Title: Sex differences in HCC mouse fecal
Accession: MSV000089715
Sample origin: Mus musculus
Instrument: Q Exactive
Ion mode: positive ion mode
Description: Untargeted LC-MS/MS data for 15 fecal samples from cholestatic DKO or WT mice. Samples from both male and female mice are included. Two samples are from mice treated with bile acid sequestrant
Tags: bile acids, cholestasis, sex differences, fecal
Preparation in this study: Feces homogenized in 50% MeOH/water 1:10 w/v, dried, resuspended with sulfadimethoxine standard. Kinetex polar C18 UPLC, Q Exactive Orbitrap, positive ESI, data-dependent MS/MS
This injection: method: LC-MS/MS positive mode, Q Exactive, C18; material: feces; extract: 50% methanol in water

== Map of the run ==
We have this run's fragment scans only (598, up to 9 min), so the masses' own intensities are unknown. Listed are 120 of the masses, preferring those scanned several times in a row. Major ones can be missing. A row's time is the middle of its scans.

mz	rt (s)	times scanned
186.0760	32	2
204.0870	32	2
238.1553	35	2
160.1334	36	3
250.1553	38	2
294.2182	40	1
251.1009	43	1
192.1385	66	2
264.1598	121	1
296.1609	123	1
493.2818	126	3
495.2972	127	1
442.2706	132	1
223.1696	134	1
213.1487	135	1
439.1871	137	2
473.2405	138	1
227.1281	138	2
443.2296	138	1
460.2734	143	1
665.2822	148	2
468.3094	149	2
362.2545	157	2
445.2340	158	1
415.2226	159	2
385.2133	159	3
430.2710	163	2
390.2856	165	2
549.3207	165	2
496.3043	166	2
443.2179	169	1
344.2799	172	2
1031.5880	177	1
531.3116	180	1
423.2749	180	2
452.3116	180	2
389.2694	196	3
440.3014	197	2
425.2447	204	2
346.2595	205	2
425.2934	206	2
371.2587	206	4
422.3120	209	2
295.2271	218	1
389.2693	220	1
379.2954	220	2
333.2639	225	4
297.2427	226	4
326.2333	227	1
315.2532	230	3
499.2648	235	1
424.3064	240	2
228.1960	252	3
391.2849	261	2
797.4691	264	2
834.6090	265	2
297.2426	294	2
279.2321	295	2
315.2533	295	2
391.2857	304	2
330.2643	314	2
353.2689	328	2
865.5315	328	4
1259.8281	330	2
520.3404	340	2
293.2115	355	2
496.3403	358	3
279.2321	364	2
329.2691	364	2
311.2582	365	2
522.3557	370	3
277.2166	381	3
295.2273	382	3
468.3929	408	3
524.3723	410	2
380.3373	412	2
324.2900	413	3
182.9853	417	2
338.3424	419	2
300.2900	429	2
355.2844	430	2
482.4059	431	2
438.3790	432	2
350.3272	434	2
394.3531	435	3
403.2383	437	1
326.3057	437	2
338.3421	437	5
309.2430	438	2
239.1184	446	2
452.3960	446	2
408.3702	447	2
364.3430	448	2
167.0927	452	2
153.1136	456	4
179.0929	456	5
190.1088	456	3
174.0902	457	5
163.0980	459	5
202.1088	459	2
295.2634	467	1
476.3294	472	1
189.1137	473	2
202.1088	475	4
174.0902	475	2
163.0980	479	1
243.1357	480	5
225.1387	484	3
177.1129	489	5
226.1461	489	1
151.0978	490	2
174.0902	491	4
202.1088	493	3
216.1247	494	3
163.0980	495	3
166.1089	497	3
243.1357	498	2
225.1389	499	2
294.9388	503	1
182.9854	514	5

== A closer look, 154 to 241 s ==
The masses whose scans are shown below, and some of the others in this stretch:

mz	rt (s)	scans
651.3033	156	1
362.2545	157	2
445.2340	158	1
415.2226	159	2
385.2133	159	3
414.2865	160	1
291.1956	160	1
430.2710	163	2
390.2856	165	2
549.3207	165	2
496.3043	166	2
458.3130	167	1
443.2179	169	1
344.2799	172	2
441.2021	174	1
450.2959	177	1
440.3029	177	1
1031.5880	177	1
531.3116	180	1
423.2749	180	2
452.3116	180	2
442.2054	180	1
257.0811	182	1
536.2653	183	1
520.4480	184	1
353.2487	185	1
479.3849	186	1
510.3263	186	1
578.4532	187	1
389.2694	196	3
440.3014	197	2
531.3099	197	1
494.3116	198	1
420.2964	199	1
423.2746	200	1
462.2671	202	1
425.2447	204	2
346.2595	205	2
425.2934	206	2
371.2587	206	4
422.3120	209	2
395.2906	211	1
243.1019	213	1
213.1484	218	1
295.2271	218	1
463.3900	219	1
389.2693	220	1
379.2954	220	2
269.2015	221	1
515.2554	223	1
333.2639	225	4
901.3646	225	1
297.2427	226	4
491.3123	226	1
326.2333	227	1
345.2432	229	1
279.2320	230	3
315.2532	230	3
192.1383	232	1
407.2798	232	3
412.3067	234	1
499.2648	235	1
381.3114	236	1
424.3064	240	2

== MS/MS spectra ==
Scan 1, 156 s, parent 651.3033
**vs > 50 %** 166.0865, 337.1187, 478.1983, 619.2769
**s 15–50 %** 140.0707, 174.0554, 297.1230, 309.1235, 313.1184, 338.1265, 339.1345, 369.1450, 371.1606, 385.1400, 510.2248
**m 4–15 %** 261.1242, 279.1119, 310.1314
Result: Likely formula C34H42N4O9 ([M+H]+, ion C34H43N4O9+). Confidence 0.79. Likely class: Tetrapyrroles and derivatives.
Assigned peaks:
m/z 140.0707 C7H10NO2+
m/z 166.0865 C9H12NO2+
m/z 174.0554 C10H8NO2+
m/z 261.1242 C14H17N2O3+
m/z 297.1230 C17H17N2O3+
m/z 309.1235 C18H17N2O3+
m/z 310.1314 C18H18N2O3+•
m/z 313.1184 C17H17N2O4+
m/z 337.1187 C19H17N2O4+
m/z 338.1265 C19H18N2O4+•
m/z 339.1345 C19H19N2O4+
m/z 369.1450 C20H21N2O5+
m/z 371.1606 C20H23N2O5+
m/z 385.1400 C20H21N2O6+
m/z 478.1983 C26H28N3O6+
m/z 510.2248 C27H32N3O7+
m/z 619.2769 C33H39N4O8+
Chance of each structure for C34H42N4O9 [M+H]+:
COC(=O)C1C(=O)c2c([nH]c(CC3NC(=O)C(C)=C3CCO)c2C)C1c1[nH]c(CC2NC(=O)C(CCO)=C2C)c(C)c1CCC(=O)O (in silico) (6%)
COC(=O)C1C(=O)c2c([nH]c(Cc3[nH]c(C=O)c(C)c3CCO)c2C)C1c1[nH]c(CC2NC(=O)C(CO)C2C)c(C)c1CCC(=O)O (in silico) (4%)
none of these (90%)

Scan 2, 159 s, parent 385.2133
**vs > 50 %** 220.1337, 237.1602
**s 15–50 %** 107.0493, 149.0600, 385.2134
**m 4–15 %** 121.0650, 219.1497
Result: Ion formula C22H29N2O4+; adduct and structure open. Confidence 0.99.
Assigned peaks:
m/z 107.0493 C7H7O+
m/z 121.0650 C8H9O+
m/z 149.0600 C9H9O2+
m/z 219.1497 C13H19N2O+
m/z 220.1337 C13H18NO2+
m/z 237.1602 C13H21N2O2+
m/z 385.2134 C22H29N2O4+ precursor

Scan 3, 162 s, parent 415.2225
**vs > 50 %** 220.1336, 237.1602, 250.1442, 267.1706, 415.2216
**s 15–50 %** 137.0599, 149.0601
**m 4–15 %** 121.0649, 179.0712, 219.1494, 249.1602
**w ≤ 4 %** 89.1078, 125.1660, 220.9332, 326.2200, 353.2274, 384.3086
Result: Likely formula C23H30N2O5 ([M+H]+, ion C23H31N2O5+). Confidence 1.00. Likely class: Phenols.
Assigned peaks:
m/z 121.0649 C8H9O+
m/z 137.0599 C8H9O2+
m/z 149.0601 C9H9O2+
m/z 179.0712 C10H11O3+
m/z 219.1494 C13H19N2O+
m/z 220.1336 C13H18NO2+
m/z 237.1602 C13H21N2O2+
m/z 249.1602 C14H21N2O2+
m/z 250.1442 C14H20NO3+
m/z 267.1706 C14H23N2O3+
m/z 415.2216 C23H31N2O5+ precursor
Chance of each structure for C23H30N2O5 [M+H]+:
COc1cc(CCC(=O)NCCCCNC(=O)CCc2ccc(O)cc2)ccc1O (in silico) (20%)
none of these (80%)

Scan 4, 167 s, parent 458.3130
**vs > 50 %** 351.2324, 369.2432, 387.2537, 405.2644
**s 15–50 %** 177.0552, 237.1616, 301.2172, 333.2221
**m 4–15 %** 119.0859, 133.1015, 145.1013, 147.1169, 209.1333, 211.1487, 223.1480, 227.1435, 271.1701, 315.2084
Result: Likely formula C24H40O7 ([M+NH4]+, ion C24H44NO7+). Confidence 0.70.
Assigned peaks:
m/z 119.0859 C9H11+
m/z 133.1015 C10H13+
m/z 145.1013 C11H13+
m/z 147.1169 C11H15+
m/z 177.0552 C10H9O3+
m/z 209.1333 C16H17+
m/z 211.1487 C16H19+
m/z 223.1480 C17H19+
m/z 227.1435 C16H19O+
m/z 369.2432 C24H33O3+
m/z 387.2537 C24H35O4+
m/z 405.2644 C24H37O5+
Chance of each structure for C24H40O7 [M+NH4]+:
CC(CCC(=O)O)C1CCC2C3C(O)CC4CC(O)CC(O)(O)C4(C)C3CC(O)C12C (14%)
CC(CCC(=O)O)C1CCC2C3C(O)C(O)C4CC(O)(O)CCC4(C)C3CC(O)C12C (5%)
CC(CCC(=O)O)C1CCC2C3C(O)C(O)C4CC(O)C(O)CC4(C)C3CC(O)C12C (in silico) (5%)
none of these (76%)

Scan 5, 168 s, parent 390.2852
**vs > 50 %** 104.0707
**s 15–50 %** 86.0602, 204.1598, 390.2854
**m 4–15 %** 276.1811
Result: Precursor ion composition C20H40NO6+; no structure assigned.
Assigned peaks:
m/z 204.1598 C10H22NO3+
m/z 276.1811 C13H26NO5+
m/z 390.2854 C20H40NO6+ precursor

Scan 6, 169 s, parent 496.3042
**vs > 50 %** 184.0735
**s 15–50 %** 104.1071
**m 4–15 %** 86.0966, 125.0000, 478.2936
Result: [M+H]+ of PC 15:0, C23H46NO8P. Confidence 0.95.
Assigned peaks:
m/z 86.0966 C5H12N+
m/z 104.1071 C5H14NO+
m/z 125.0000 C2H6O4P+
m/z 184.0735 C5H15NO4P+
m/z 478.2936 C23H45NO7P+

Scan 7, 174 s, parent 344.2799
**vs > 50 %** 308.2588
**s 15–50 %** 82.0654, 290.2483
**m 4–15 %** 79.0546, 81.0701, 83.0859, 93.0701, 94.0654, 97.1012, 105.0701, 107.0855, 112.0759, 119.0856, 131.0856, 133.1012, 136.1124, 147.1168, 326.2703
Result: Ion formula C19H38NO4+; adduct and structure open. Confidence 1.00.
Assigned peaks:
m/z 79.0546 C6H7+
m/z 81.0701 C6H9+
m/z 82.0654 C5H8N+
m/z 83.0859 C6H11+
m/z 93.0701 C7H9+
m/z 94.0654 C6H8N+
m/z 97.1012 C7H13+
m/z 105.0701 C8H9+
m/z 107.0855 C8H11+
m/z 112.0759 C6H10NO+
m/z 119.0856 C9H11+
m/z 131.0856 C10H11+
m/z 133.1012 C10H13+
m/z 136.1124 C9H14N+
m/z 147.1168 C11H15+
m/z 290.2483 C19H32NO+
m/z 308.2588 C19H34NO2+
m/z 326.2703 C19H36NO3+

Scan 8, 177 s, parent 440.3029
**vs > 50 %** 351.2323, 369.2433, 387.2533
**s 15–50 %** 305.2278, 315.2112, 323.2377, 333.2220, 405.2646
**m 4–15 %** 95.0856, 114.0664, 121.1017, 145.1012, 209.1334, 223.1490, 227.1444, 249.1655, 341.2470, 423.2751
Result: Likely formula C24H38O6 ([M+NH4]+, ion C24H42NO6+). Confidence 0.96. Likely class: Steroids and steroid derivatives.
Assigned peaks:
m/z 95.0856 C7H11+
m/z 121.1017 C9H13+
m/z 145.1012 C11H13+
m/z 209.1334 C16H17+
m/z 223.1490 C17H19+
m/z 305.2278 C23H29+
m/z 323.2377 C23H31O+
m/z 341.2470 C23H33O2+
m/z 351.2323 C24H31O2+
m/z 369.2433 C24H33O3+
m/z 387.2533 C24H35O4+
m/z 405.2646 C24H37O5+
m/z 423.2751 C24H39O6+
Chance of each structure for C24H38O6 [M+NH4]+:
CC(CCC(=O)O)C1CCC2C3C(O)CC4CC(O)CCC4(C)C3C(=O)C(O)C12C (15%)
CC(CCC(=O)O)C1CCC2C3C(=O)C(O)C4CC(O)CCC4(C)C3CC(O)C12C (11%)
CC(CCC(=O)O)C1CCC2C3C(O)CC4CC(O)CCC4(C)C3(O)CC(=O)C12C (4%)
none of these (70%)

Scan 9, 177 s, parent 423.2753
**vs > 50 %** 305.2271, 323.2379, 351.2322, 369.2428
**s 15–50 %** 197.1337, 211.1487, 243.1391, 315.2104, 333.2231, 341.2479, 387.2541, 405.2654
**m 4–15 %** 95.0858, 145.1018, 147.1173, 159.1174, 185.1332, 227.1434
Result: Elutes with scan 8, and together they fit one molecule, C24H38O6, as [M+NH4]+ there and [M+H]+ here. So this ion is probably C24H39O6+.
Assigned peaks:
m/z 95.0858 C7H11+
m/z 145.1018 C11H13+
m/z 147.1173 C11H15+
m/z 159.1174 C12H15+
m/z 185.1332 C14H17+
m/z 197.1337 C15H17+
m/z 211.1487 C16H19+
m/z 227.1434 C16H19O+
m/z 305.2271 C23H29+
m/z 323.2379 C23H31O+
m/z 341.2479 C23H33O2+
m/z 351.2322 C24H31O2+
m/z 369.2428 C24H33O3+
m/z 387.2541 C24H35O4+
m/z 405.2654 C24H37O5+
Chance of each structure for C24H38O6 [M+H]+:
CC(CCC(=O)O)C1CCC2C3C(=O)C(O)C4CC(O)CCC4(C)C3CC(O)C12C (9%)
CC(CCC(=O)O)C1CCC2C3C(O)CC4CC(O)CCC4(C)C3C(=O)C(O)C12C (8%)
none of these (83%)

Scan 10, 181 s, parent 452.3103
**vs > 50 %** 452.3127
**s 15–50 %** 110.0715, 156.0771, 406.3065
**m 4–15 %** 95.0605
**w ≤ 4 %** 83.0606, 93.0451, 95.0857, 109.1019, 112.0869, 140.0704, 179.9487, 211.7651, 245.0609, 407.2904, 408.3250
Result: Likely formula C24H41N3O5 ([M+H]+, ion C24H42N3O5+). Confidence 0.91. Likely class: Carboxylic acids and derivatives.
Assigned peaks:
m/z 83.0606 C4H7N2+
m/z 95.0605 C5H7N2+
m/z 110.0715 C5H8N3+
m/z 112.0869 C5H10N3+
m/z 140.0704 C7H10NO2+
m/z 156.0771 C6H10N3O2+
m/z 406.3065 C23H40N3O3+
m/z 452.3127 C24H42N3O5+ precursor
Chance of each structure for C24H41N3O5 [M+H]+:
O=C(O)CCCCCCCCCCCCCCCCC(=O)NC(Cc1cnc[nH]1)C(=O)O (in silico) (9%)
O=C(CCCCCCCC1OC1CCCCCCCCO)NC(Cc1cnc[nH]1)C(=O)O (in silico) (5%)
none of these (86%)

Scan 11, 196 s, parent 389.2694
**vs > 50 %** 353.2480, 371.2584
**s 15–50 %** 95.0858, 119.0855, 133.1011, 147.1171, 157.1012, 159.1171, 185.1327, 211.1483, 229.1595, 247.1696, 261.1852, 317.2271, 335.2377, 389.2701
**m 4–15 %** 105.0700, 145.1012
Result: Ion formula C24H37O4+; adduct and structure open. Confidence 1.00. Likely class: Steroids and steroid derivatives.
Assigned peaks:
m/z 95.0858 C7H11+
m/z 105.0700 C8H9+
m/z 119.0855 C9H11+
m/z 133.1011 C10H13+
m/z 145.1012 C11H13+
m/z 147.1171 C11H15+
m/z 157.1012 C12H13+
m/z 159.1171 C12H15+
m/z 185.1327 C14H17+
m/z 211.1483 C16H19+
m/z 229.1595 C16H21O+
m/z 247.1696 C16H23O2+
m/z 261.1852 C17H25O2+
m/z 317.2271 C24H29+
m/z 335.2377 C24H31O+
m/z 353.2480 C24H33O2+
m/z 371.2584 C24H35O3+
m/z 389.2701 C24H37O4+ precursor

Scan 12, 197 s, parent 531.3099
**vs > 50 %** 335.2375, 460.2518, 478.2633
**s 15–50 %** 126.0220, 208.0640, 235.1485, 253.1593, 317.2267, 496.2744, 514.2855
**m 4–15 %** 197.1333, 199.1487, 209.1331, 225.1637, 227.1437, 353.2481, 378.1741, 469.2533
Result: Likely formula C26H43NO7S ([M+NH4]+, ion C26H47N2O7S+). Confidence 0.98. Likely class: Steroids and steroid derivatives.
Assigned peaks:
m/z 126.0220 C2H8NO3S+
m/z 197.1333 C15H17+
m/z 199.1487 C15H19+
m/z 208.0640 C7H14NO4S+
m/z 225.1637 C17H21+
m/z 227.1437 C16H19O+
m/z 460.2518 C26H38NO4S+
m/z 478.2633 C26H40NO5S+
m/z 496.2744 C26H42NO6S+
m/z 514.2855 C26H44NO7S+
Chance of each structure for C26H43NO7S [M+NH4]+:
7-oxo-taurodeoxycholate, CC(CCC(=O)NCCS(=O)(=O)O)C1CCC2C3C(=O)CC4CC(O)CCC4(C)C3CC(O)C12C (44%)
none of these (56%)

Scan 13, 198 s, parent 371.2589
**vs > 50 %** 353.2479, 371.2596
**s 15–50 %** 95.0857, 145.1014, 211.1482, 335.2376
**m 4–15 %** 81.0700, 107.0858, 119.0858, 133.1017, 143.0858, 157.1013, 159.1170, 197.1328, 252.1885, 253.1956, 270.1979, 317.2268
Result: Ion formula C24H35O3+; adduct and structure open. Confidence 1.00. Likely class: Steroids and steroid derivatives.
Assigned peaks:
m/z 81.0700 C6H9+
m/z 95.0857 C7H11+
m/z 107.0858 C8H11+
m/z 119.0858 C9H11+
m/z 133.1017 C10H13+
m/z 143.0858 C11H11+
m/z 145.1014 C11H13+
m/z 157.1013 C12H13+
m/z 159.1170 C12H15+
m/z 197.1328 C15H17+
m/z 211.1482 C16H19+
m/z 252.1885 C19H24+•
m/z 253.1956 C19H25+
m/z 317.2268 C24H29+
m/z 335.2376 C24H31O+
m/z 353.2479 C24H33O2+
m/z 371.2596 C24H35O3+ precursor

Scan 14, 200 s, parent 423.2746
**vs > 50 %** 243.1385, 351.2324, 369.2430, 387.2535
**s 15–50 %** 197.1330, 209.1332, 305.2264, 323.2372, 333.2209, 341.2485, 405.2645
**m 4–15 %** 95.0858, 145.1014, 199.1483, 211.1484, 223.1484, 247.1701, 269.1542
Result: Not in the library, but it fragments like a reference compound (CCC(CO)OC(=O)CCC(C)C1CCC2C3C(=O)CC4CC(O)CCC4(C)C3CC(=O)C12C) offset by -54.0470 = -C4H6. That gives C24H38O6 ([M+H]+). Treat the relationship as a lead only.
Assigned peaks:
m/z 95.0858 C7H11+
m/z 145.1014 C11H13+
m/z 197.1330 C15H17+
m/z 199.1483 C15H19+
m/z 209.1332 C16H17+
m/z 211.1484 C16H19+
m/z 223.1484 C17H19+
m/z 305.2264 C23H29+
m/z 323.2372 C23H31O+
m/z 333.2209 C24H29O+
m/z 341.2485 C23H33O2+
m/z 351.2324 C24H31O2+
m/z 369.2430 C24H33O3+
m/z 387.2535 C24H35O4+
m/z 405.2645 C24H37O5+

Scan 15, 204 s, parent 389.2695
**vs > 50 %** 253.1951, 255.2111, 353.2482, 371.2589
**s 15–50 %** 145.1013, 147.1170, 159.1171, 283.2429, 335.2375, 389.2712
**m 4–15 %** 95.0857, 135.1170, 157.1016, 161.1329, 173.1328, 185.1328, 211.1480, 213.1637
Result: Ion formula C24H37O4+; adduct and structure open. Confidence 0.98.
Assigned peaks:
m/z 95.0857 C7H11+
m/z 135.1170 C10H15+
m/z 145.1013 C11H13+
m/z 147.1170 C11H15+
m/z 157.1016 C12H13+
m/z 159.1171 C12H15+
m/z 161.1329 C12H17+
m/z 173.1328 C13H17+
m/z 185.1328 C14H17+
m/z 211.1480 C16H19+
m/z 213.1637 C16H21+
m/z 253.1951 C19H25+
m/z 255.2111 C19H27+
m/z 283.2429 C21H31+
m/z 335.2375 C24H31O+
m/z 353.2482 C24H33O2+
m/z 371.2589 C24H35O3+
m/z 389.2712 C24H37O4+ precursor

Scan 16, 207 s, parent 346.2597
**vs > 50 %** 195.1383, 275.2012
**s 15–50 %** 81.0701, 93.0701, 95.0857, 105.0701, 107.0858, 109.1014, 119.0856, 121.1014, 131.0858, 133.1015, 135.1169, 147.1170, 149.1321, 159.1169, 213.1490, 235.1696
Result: Likely formula C18H32O5 ([M+NH4]+, ion C18H36NO5+). Confidence 0.95. Likely class: Fatty Acyls.
Assigned peaks:
m/z 81.0701 C6H9+
m/z 93.0701 C7H9+
m/z 95.0857 C7H11+
m/z 105.0701 C8H9+
m/z 107.0858 C8H11+
m/z 109.1014 C8H13+
m/z 119.0856 C9H11+
m/z 121.1014 C9H13+
m/z 131.0858 C10H11+
m/z 133.1015 C10H13+
m/z 135.1169 C10H15+
m/z 147.1170 C11H15+
m/z 149.1321 C11H17+
m/z 159.1169 C12H15+
m/z 213.1490 C12H21O3+
m/z 235.1696 C15H23O2+
m/z 275.2012 C18H27O2+

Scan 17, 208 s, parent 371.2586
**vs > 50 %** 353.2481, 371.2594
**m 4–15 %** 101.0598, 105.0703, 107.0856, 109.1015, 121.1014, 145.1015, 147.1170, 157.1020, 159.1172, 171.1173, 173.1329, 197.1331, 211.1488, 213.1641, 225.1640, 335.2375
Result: Ion formula C24H35O3+; adduct and structure open. Confidence 1.00. Likely class: Steroids and steroid derivatives.
Assigned peaks:
m/z 101.0598 C5H9O2+
m/z 105.0703 C8H9+
m/z 107.0856 C8H11+
m/z 109.1015 C8H13+
m/z 121.1014 C9H13+
m/z 145.1015 C11H13+
m/z 147.1170 C11H15+
m/z 157.1020 C12H13+
m/z 159.1172 C12H15+
m/z 171.1173 C13H15+
m/z 173.1329 C13H17+
m/z 197.1331 C15H17+
m/z 211.1488 C16H19+
m/z 213.1641 C16H21+
m/z 225.1640 C17H21+
m/z 335.2375 C24H31O+
m/z 353.2481 C24H33O2+
m/z 371.2594 C24H35O3+ precursor

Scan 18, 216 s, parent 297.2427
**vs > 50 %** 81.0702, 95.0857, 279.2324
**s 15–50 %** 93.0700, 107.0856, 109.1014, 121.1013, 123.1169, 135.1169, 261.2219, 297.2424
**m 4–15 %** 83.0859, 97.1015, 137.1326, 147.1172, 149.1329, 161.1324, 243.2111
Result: Ion formula C18H33O3+; adduct and structure open. Confidence 1.00.
Assigned peaks:
m/z 81.0702 C6H9+
m/z 83.0859 C6H11+
m/z 93.0700 C7H9+
m/z 95.0857 C7H11+
m/z 97.1015 C7H13+
m/z 107.0856 C8H11+
m/z 109.1014 C8H13+
m/z 121.1013 C9H13+
m/z 123.1169 C9H15+
m/z 135.1169 C10H15+
m/z 137.1326 C10H17+
m/z 147.1172 C11H15+
m/z 149.1329 C11H17+
m/z 161.1324 C12H17+
m/z 243.2111 C18H27+
m/z 261.2219 C18H29O+
m/z 279.2324 C18H31O2+
m/z 297.2424 C18H33O3+ precursor

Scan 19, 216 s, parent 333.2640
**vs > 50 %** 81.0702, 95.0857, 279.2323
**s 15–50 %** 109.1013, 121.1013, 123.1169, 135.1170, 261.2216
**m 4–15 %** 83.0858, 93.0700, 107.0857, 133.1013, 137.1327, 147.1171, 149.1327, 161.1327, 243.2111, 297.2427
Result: Likely formula C18H36O5 ([M+H]+, ion C18H37O5+). Confidence 1.00.
Assigned peaks:
m/z 81.0702 C6H9+
m/z 83.0858 C6H11+
m/z 93.0700 C7H9+
m/z 95.0857 C7H11+
m/z 107.0857 C8H11+
m/z 109.1013 C8H13+
m/z 121.1013 C9H13+
m/z 123.1169 C9H15+
m/z 133.1013 C10H13+
m/z 135.1170 C10H15+
m/z 137.1327 C10H17+
m/z 147.1171 C11H15+
m/z 149.1327 C11H17+
m/z 161.1327 C12H17+
m/z 243.2111 C18H27+
m/z 261.2216 C18H29O+
m/z 279.2323 C18H31O2+
m/z 297.2427 C18H33O3+

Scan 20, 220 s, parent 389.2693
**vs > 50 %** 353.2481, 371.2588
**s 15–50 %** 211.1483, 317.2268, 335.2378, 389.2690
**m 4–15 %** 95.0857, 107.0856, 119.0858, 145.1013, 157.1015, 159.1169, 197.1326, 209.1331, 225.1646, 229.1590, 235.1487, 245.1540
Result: Ion formula C24H37O4+; adduct and structure open. Confidence 1.00. Likely class: Steroids and steroid derivatives.
Assigned peaks:
m/z 95.0857 C7H11+
m/z 107.0856 C8H11+
m/z 119.0858 C9H11+
m/z 145.1013 C11H13+
m/z 157.1015 C12H13+
m/z 159.1169 C12H15+
m/z 197.1326 C15H17+
m/z 209.1331 C16H17+
m/z 211.1483 C16H19+
m/z 225.1646 C17H21+
m/z 229.1590 C16H21O+
m/z 245.1540 C16H21O2+
m/z 317.2268 C24H29+
m/z 335.2378 C24H31O+
m/z 353.2481 C24H33O2+
m/z 371.2588 C24H35O3+
m/z 389.2690 C24H37O4+ precursor

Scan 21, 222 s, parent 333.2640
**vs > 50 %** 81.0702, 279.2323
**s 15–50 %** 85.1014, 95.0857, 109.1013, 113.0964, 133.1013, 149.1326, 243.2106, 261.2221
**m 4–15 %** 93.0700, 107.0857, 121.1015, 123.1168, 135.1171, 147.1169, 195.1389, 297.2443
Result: Likely formula C18H36O5 ([M+H]+, ion C18H37O5+). Confidence 0.95. Likely class: Fatty Acyls.
Assigned peaks:
m/z 81.0702 C6H9+
m/z 85.1014 C6H13+
m/z 93.0700 C7H9+
m/z 95.0857 C7H11+
m/z 107.0857 C8H11+
m/z 109.1013 C8H13+
m/z 113.0964 C7H13O+
m/z 121.1015 C9H13+
m/z 123.1168 C9H15+
m/z 133.1013 C10H13+
m/z 135.1171 C10H15+
m/z 147.1169 C11H15+
m/z 149.1326 C11H17+
m/z 243.2106 C18H27+
m/z 261.2221 C18H29O+
m/z 279.2323 C18H31O2+
Chance of each structure for C18H36O5 [M+H]+:
CCCCCC(O)C(O)CC(O)CCCCCCCCC(=O)O (in silico) (5%)
9,10,13-trihydroxystearic acid, CCCCCC(O)CCC(O)C(O)CCCCCCCC(=O)O (4%)
9,12,13-trihydroxyoctadecanoic acid, CCCCCC(O)C(O)CCC(O)CCCCCCCC(=O)O (in silico) (3%)
none of these (88%)

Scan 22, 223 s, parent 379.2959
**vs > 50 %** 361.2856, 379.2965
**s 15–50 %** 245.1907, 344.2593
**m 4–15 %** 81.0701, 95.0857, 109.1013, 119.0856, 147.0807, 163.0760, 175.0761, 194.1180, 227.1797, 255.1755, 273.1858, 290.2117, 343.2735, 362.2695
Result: Likely formula C22H38N2O3 ([M+H]+, ion C22H39N2O3+). Confidence 0.88.
Assigned peaks:
m/z 81.0701 C6H9+
m/z 95.0857 C7H11+
m/z 109.1013 C8H13+
m/z 119.0856 C9H11+
m/z 147.0807 C10H11O+
m/z 163.0760 C10H11O2+
m/z 175.0761 C11H11O2+
m/z 194.1180 C11H16NO2+
m/z 245.1907 C17H25O+
m/z 290.2117 C18H28NO2+
m/z 344.2593 C22H34NO2+
m/z 361.2856 C22H37N2O2+
m/z 362.2695 C22H36NO3+
m/z 379.2965 C22H39N2O3+ precursor

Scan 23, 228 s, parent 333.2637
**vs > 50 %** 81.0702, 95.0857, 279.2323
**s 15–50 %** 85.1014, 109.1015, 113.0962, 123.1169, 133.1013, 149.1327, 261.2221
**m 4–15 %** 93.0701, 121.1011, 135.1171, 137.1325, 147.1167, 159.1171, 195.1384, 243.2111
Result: Likely formula C18H36O5 ([M+H]+, ion C18H37O5+). Confidence 0.96. Likely class: Fatty Acyls.
Assigned peaks:
m/z 81.0702 C6H9+
m/z 85.1014 C6H13+
m/z 93.0701 C7H9+
m/z 95.0857 C7H11+
m/z 109.1015 C8H13+
m/z 113.0962 C7H13O+
m/z 121.1011 C9H13+
m/z 123.1169 C9H15+
m/z 133.1013 C10H13+
m/z 135.1171 C10H15+
m/z 137.1325 C10H17+
m/z 147.1167 C11H15+
m/z 149.1327 C11H17+
m/z 159.1171 C12H15+
m/z 243.2111 C18H27+
m/z 261.2221 C18H29O+
m/z 279.2323 C18H31O2+
Chance of each structure for C18H36O5 [M+H]+:
CCCCCC(O)C(O)CC(O)CCCCCCCCC(=O)O (in silico) (5%)
9,10,13-trihydroxystearic acid, CCCCCC(O)CCC(O)C(O)CCCCCCCC(=O)O (4%)
9,12,13-trihydroxyoctadecanoic acid, CCCCCC(O)C(O)CCC(O)CCCCCCCC(=O)O (in silico) (3%)
none of these (88%)

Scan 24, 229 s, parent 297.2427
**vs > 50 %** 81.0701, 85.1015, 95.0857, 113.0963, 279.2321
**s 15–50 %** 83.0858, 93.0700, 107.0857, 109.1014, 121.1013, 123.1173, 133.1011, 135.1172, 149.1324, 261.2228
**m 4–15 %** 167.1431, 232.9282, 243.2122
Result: This mass peaks at the same time as that of scan 19, and the two masses fit one molecule, C18H36O5, as [M+H]+ there and [M+H-2H2O]+ here. So this ion is probably C18H33O3+.
Assigned peaks:
m/z 81.0701 C6H9+
m/z 83.0858 C6H11+
m/z 85.1015 C6H13+
m/z 93.0700 C7H9+
m/z 95.0857 C7H11+
m/z 107.0857 C8H11+
m/z 109.1014 C8H13+
m/z 113.0963 C7H13O+
m/z 121.1013 C9H13+
m/z 123.1173 C9H15+
m/z 133.1011 C10H13+
m/z 135.1172 C10H15+
m/z 149.1324 C11H17+
m/z 167.1431 C11H19O+
m/z 279.2321 C18H31O2+

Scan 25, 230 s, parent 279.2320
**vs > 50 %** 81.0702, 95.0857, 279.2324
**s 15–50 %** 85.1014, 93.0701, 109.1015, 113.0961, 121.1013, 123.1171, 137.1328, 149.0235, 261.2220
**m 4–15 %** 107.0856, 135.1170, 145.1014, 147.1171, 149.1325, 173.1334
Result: C18H30O2, [M+H]+: FA 18:3 or an isomer (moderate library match). Double-bond position and branching are not determined.
Assigned peaks:
m/z 81.0702 C6H9+
m/z 93.0701 C7H9+
m/z 95.0857 C7H11+
m/z 107.0856 C8H11+
m/z 109.1015 C8H13+
m/z 121.1013 C9H13+
m/z 123.1171 C9H15+
m/z 135.1170 C10H15+
m/z 137.1328 C10H17+
m/z 145.1014 C11H13+
m/z 147.1171 C11H15+
m/z 149.1325 C11H17+
m/z 261.2220 C18H29O+
m/z 279.2324 C18H31O2+ precursor

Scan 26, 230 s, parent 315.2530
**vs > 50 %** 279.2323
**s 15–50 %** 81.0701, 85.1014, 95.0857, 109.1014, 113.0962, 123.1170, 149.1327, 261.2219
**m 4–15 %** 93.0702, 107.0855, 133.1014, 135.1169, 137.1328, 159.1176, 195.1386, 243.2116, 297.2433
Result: Likely formula C18H34O4 ([M+H]+, ion C18H35O4+). Confidence 0.80.
Assigned peaks:
m/z 81.0701 C6H9+
m/z 85.1014 C6H13+
m/z 93.0702 C7H9+
m/z 95.0857 C7H11+
m/z 107.0855 C8H11+
m/z 109.1014 C8H13+
m/z 113.0962 C7H13O+
m/z 123.1170 C9H15+
m/z 133.1014 C10H13+
m/z 135.1169 C10H15+
m/z 137.1328 C10H17+
m/z 149.1327 C11H17+
m/z 159.1176 C12H15+
m/z 243.2116 C18H27+
m/z 261.2219 C18H29O+
m/z 279.2323 C18H31O2+
m/z 297.2433 C18H33O3+
Chance of each structure for C18H34O4 [M+H]+:
18-hydroxy-(9,10)-epoxy-octadecanoate, O=C(O)CCCCCCCC1OC1CCCCCCCCO (10%)
none of these (90%)

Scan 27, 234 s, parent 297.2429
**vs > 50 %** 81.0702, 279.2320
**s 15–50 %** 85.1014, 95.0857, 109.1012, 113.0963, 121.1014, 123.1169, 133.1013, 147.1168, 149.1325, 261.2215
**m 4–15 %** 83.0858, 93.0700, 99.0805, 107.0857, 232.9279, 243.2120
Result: This mass peaks at the same time as that of scan 19, and the two masses fit one molecule, C18H36O5, as [M+H]+ there and [M+H-2H2O]+ here. The ion is then C18H33O3+.
Assigned peaks:
m/z 81.0702 C6H9+
m/z 83.0858 C6H11+
m/z 85.1014 C6H13+
m/z 93.0700 C7H9+
m/z 95.0857 C7H11+
m/z 99.0805 C6H11O+
m/z 107.0857 C8H11+
m/z 109.1012 C8H13+
m/z 113.0963 C7H13O+
m/z 121.1014 C9H13+
m/z 123.1169 C9H15+
m/z 133.1013 C10H13+
m/z 147.1168 C11H15+
m/z 149.1325 C11H17+
m/z 243.2120 C18H27+
m/z 261.2215 C18H29O+
m/z 279.2320 C18H31O2+

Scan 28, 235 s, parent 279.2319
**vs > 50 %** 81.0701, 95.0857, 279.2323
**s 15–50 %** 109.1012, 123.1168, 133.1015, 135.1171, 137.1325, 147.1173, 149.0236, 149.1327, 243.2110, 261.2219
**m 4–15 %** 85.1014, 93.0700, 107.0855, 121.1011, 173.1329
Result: Comes out with scan 26, and the two masses fit one molecule, C18H34O4, as [M+H]+ there and [M+H-2H2O]+ here. From this scan alone: [M+H]+ of C18H30O2. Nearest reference: FA 18:3; the fit is partial.
Assigned peaks:
m/z 81.0701 C6H9+
m/z 93.0700 C7H9+
m/z 95.0857 C7H11+
m/z 107.0855 C8H11+
m/z 109.1012 C8H13+
m/z 121.1011 C9H13+
m/z 123.1168 C9H15+
m/z 133.1015 C10H13+
m/z 135.1171 C10H15+
m/z 137.1325 C10H17+
m/z 147.1173 C11H15+
m/z 149.1327 C11H17+
m/z 261.2219 C18H29O+
m/z 279.2323 C18H31O2+ precursor

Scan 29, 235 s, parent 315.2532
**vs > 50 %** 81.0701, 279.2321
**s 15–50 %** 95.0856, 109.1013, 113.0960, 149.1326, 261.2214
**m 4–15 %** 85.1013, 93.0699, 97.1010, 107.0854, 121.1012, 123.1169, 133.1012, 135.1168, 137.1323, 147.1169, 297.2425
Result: Likely formula C18H34O4 ([M+H]+, ion C18H35O4+). Confidence 0.80.
Assigned peaks:
m/z 81.0701 C6H9+
m/z 85.1013 C6H13+
m/z 93.0699 C7H9+
m/z 95.0856 C7H11+
m/z 97.1010 C7H13+
m/z 107.0854 C8H11+
m/z 109.1013 C8H13+
m/z 113.0960 C7H13O+
m/z 121.1012 C9H13+
m/z 123.1169 C9H15+
m/z 133.1012 C10H13+
m/z 135.1168 C10H15+
m/z 137.1323 C10H17+
m/z 147.1169 C11H15+
m/z 149.1326 C11H17+
m/z 261.2214 C18H29O+
m/z 279.2321 C18H31O2+
m/z 297.2425 C18H33O3+
Chance of each structure for C18H34O4 [M+H]+:
18-hydroxy-(9,10)-epoxy-octadecanoate, O=C(O)CCCCCCCC1OC1CCCCCCCCO (10%)
none of these (90%)

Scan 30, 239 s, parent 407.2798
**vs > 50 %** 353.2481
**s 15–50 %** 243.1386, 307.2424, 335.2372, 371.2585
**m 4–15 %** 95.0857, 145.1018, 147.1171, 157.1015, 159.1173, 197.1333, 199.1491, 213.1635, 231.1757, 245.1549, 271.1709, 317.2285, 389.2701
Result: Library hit: 3-alpha-7-beta-12-keto; C24H38O5; [M+H]+; CC(CCC(=O)O)C1CCC2C3C(O)CC4CC(O)CCC4(C)C3CC(=O)C12C. Compound class: Lipids and lipid-like molecules > Steroids and steroid derivatives.
Assigned peaks:
m/z 95.0857 C7H11+
m/z 145.1018 C11H13+
m/z 147.1171 C11H15+
m/z 157.1015 C12H13+
m/z 159.1173 C12H15+
m/z 197.1333 C15H17+
m/z 199.1491 C15H19+
m/z 213.1635 C16H21+
m/z 245.1549 C16H21O2+
m/z 307.2424 C23H31+
m/z 335.2372 C24H31O+
m/z 353.2481 C24H33O2+
m/z 371.2585 C24H35O3+
m/z 389.2701 C24H37O4+

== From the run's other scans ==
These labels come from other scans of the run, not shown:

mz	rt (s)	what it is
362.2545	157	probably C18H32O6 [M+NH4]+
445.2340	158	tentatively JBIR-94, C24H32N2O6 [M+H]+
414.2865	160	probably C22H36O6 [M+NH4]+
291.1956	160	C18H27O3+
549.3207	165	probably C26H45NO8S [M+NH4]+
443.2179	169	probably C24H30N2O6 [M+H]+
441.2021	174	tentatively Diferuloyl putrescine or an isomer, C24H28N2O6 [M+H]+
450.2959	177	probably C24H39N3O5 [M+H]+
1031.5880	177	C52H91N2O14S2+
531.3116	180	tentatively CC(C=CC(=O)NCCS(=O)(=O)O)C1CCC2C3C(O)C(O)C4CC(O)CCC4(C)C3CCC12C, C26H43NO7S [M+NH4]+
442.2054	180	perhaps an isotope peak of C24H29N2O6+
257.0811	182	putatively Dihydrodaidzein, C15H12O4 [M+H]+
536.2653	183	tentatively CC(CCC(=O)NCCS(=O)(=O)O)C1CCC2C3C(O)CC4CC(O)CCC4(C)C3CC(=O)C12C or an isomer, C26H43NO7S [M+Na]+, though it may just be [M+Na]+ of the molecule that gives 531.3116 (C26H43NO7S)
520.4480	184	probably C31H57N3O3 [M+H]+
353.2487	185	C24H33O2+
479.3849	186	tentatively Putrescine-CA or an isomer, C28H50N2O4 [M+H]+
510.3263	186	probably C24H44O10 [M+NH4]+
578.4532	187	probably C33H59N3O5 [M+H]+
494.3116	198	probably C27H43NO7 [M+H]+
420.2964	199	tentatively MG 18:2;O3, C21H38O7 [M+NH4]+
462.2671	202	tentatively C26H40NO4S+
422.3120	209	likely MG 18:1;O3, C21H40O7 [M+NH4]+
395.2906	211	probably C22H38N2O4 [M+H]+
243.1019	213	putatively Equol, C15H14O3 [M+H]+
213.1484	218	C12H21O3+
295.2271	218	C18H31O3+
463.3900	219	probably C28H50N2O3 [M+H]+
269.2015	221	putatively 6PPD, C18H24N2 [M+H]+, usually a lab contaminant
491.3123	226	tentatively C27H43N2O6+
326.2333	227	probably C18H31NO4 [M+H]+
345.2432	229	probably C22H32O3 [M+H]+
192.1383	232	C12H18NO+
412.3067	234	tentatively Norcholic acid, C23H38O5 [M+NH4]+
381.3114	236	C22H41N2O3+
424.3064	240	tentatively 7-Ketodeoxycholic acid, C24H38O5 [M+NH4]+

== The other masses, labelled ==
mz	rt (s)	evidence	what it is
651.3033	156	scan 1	probably C34H42N4O9 [M+H]+
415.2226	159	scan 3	probably C23H30N2O5 [M+H]+
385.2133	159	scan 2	C22H29N2O4+
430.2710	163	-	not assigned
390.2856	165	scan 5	C20H40NO6+
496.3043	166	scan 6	PC 15:0, C23H46NO8P [M+H]+
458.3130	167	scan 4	probably C24H40O7 [M+NH4]+
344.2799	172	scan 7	C19H38NO4+
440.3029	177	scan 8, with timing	probably [M+NH4]+ of the molecule that gives 423.2749 (C24H38O6)
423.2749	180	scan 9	probably C24H38O6 [M+H]+
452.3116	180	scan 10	probably C24H41N3O5 [M+H]+
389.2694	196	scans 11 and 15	C24H37O4+
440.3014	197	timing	probably [M+NH4]+ of the molecule that gives 423.2746 (C24H38O6)
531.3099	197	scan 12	probably C26H43NO7S [M+NH4]+
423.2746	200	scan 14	probably C24H38O6 [M+H]+
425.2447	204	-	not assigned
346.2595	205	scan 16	probably C18H32O5 [M+NH4]+
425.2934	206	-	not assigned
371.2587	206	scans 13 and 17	C24H35O3+
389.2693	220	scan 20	C24H37O4+
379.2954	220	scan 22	probably C22H38N2O3 [M+H]+
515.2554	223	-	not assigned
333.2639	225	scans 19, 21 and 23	probably C18H36O5 [M+H]+
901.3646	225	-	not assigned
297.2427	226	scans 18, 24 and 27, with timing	probably [M+H-H2O]+ of the molecule that gives 315.2532 (C18H34O4)
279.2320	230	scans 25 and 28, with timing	tentatively FA 18:3 or an isomer, C18H30O2 [M+H]+, though it may just be [M+H-2H2O]+ of the molecule that gives 315.2532 (C18H34O4)
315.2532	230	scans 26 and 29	probably C18H34O4 [M+H]+
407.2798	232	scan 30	putatively 3-alpha-7-beta-12-keto, C24H38O5 [M+H]+
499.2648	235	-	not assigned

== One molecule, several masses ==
- At 180 s, 2 masses probably come from one molecule, C24H38O6: 423.2749 [M+H]+ and 440.3029 [M+NH4]+.
- At 200 s, 2 masses probably come from one molecule, C24H38O6: 423.2746 [M+H]+ and 440.3014 [M+NH4]+.
- At 230 s, 2 masses probably come from one molecule, C18H34O4: 315.2532 [M+H]+ and 297.2427 [M+H-H2O]+.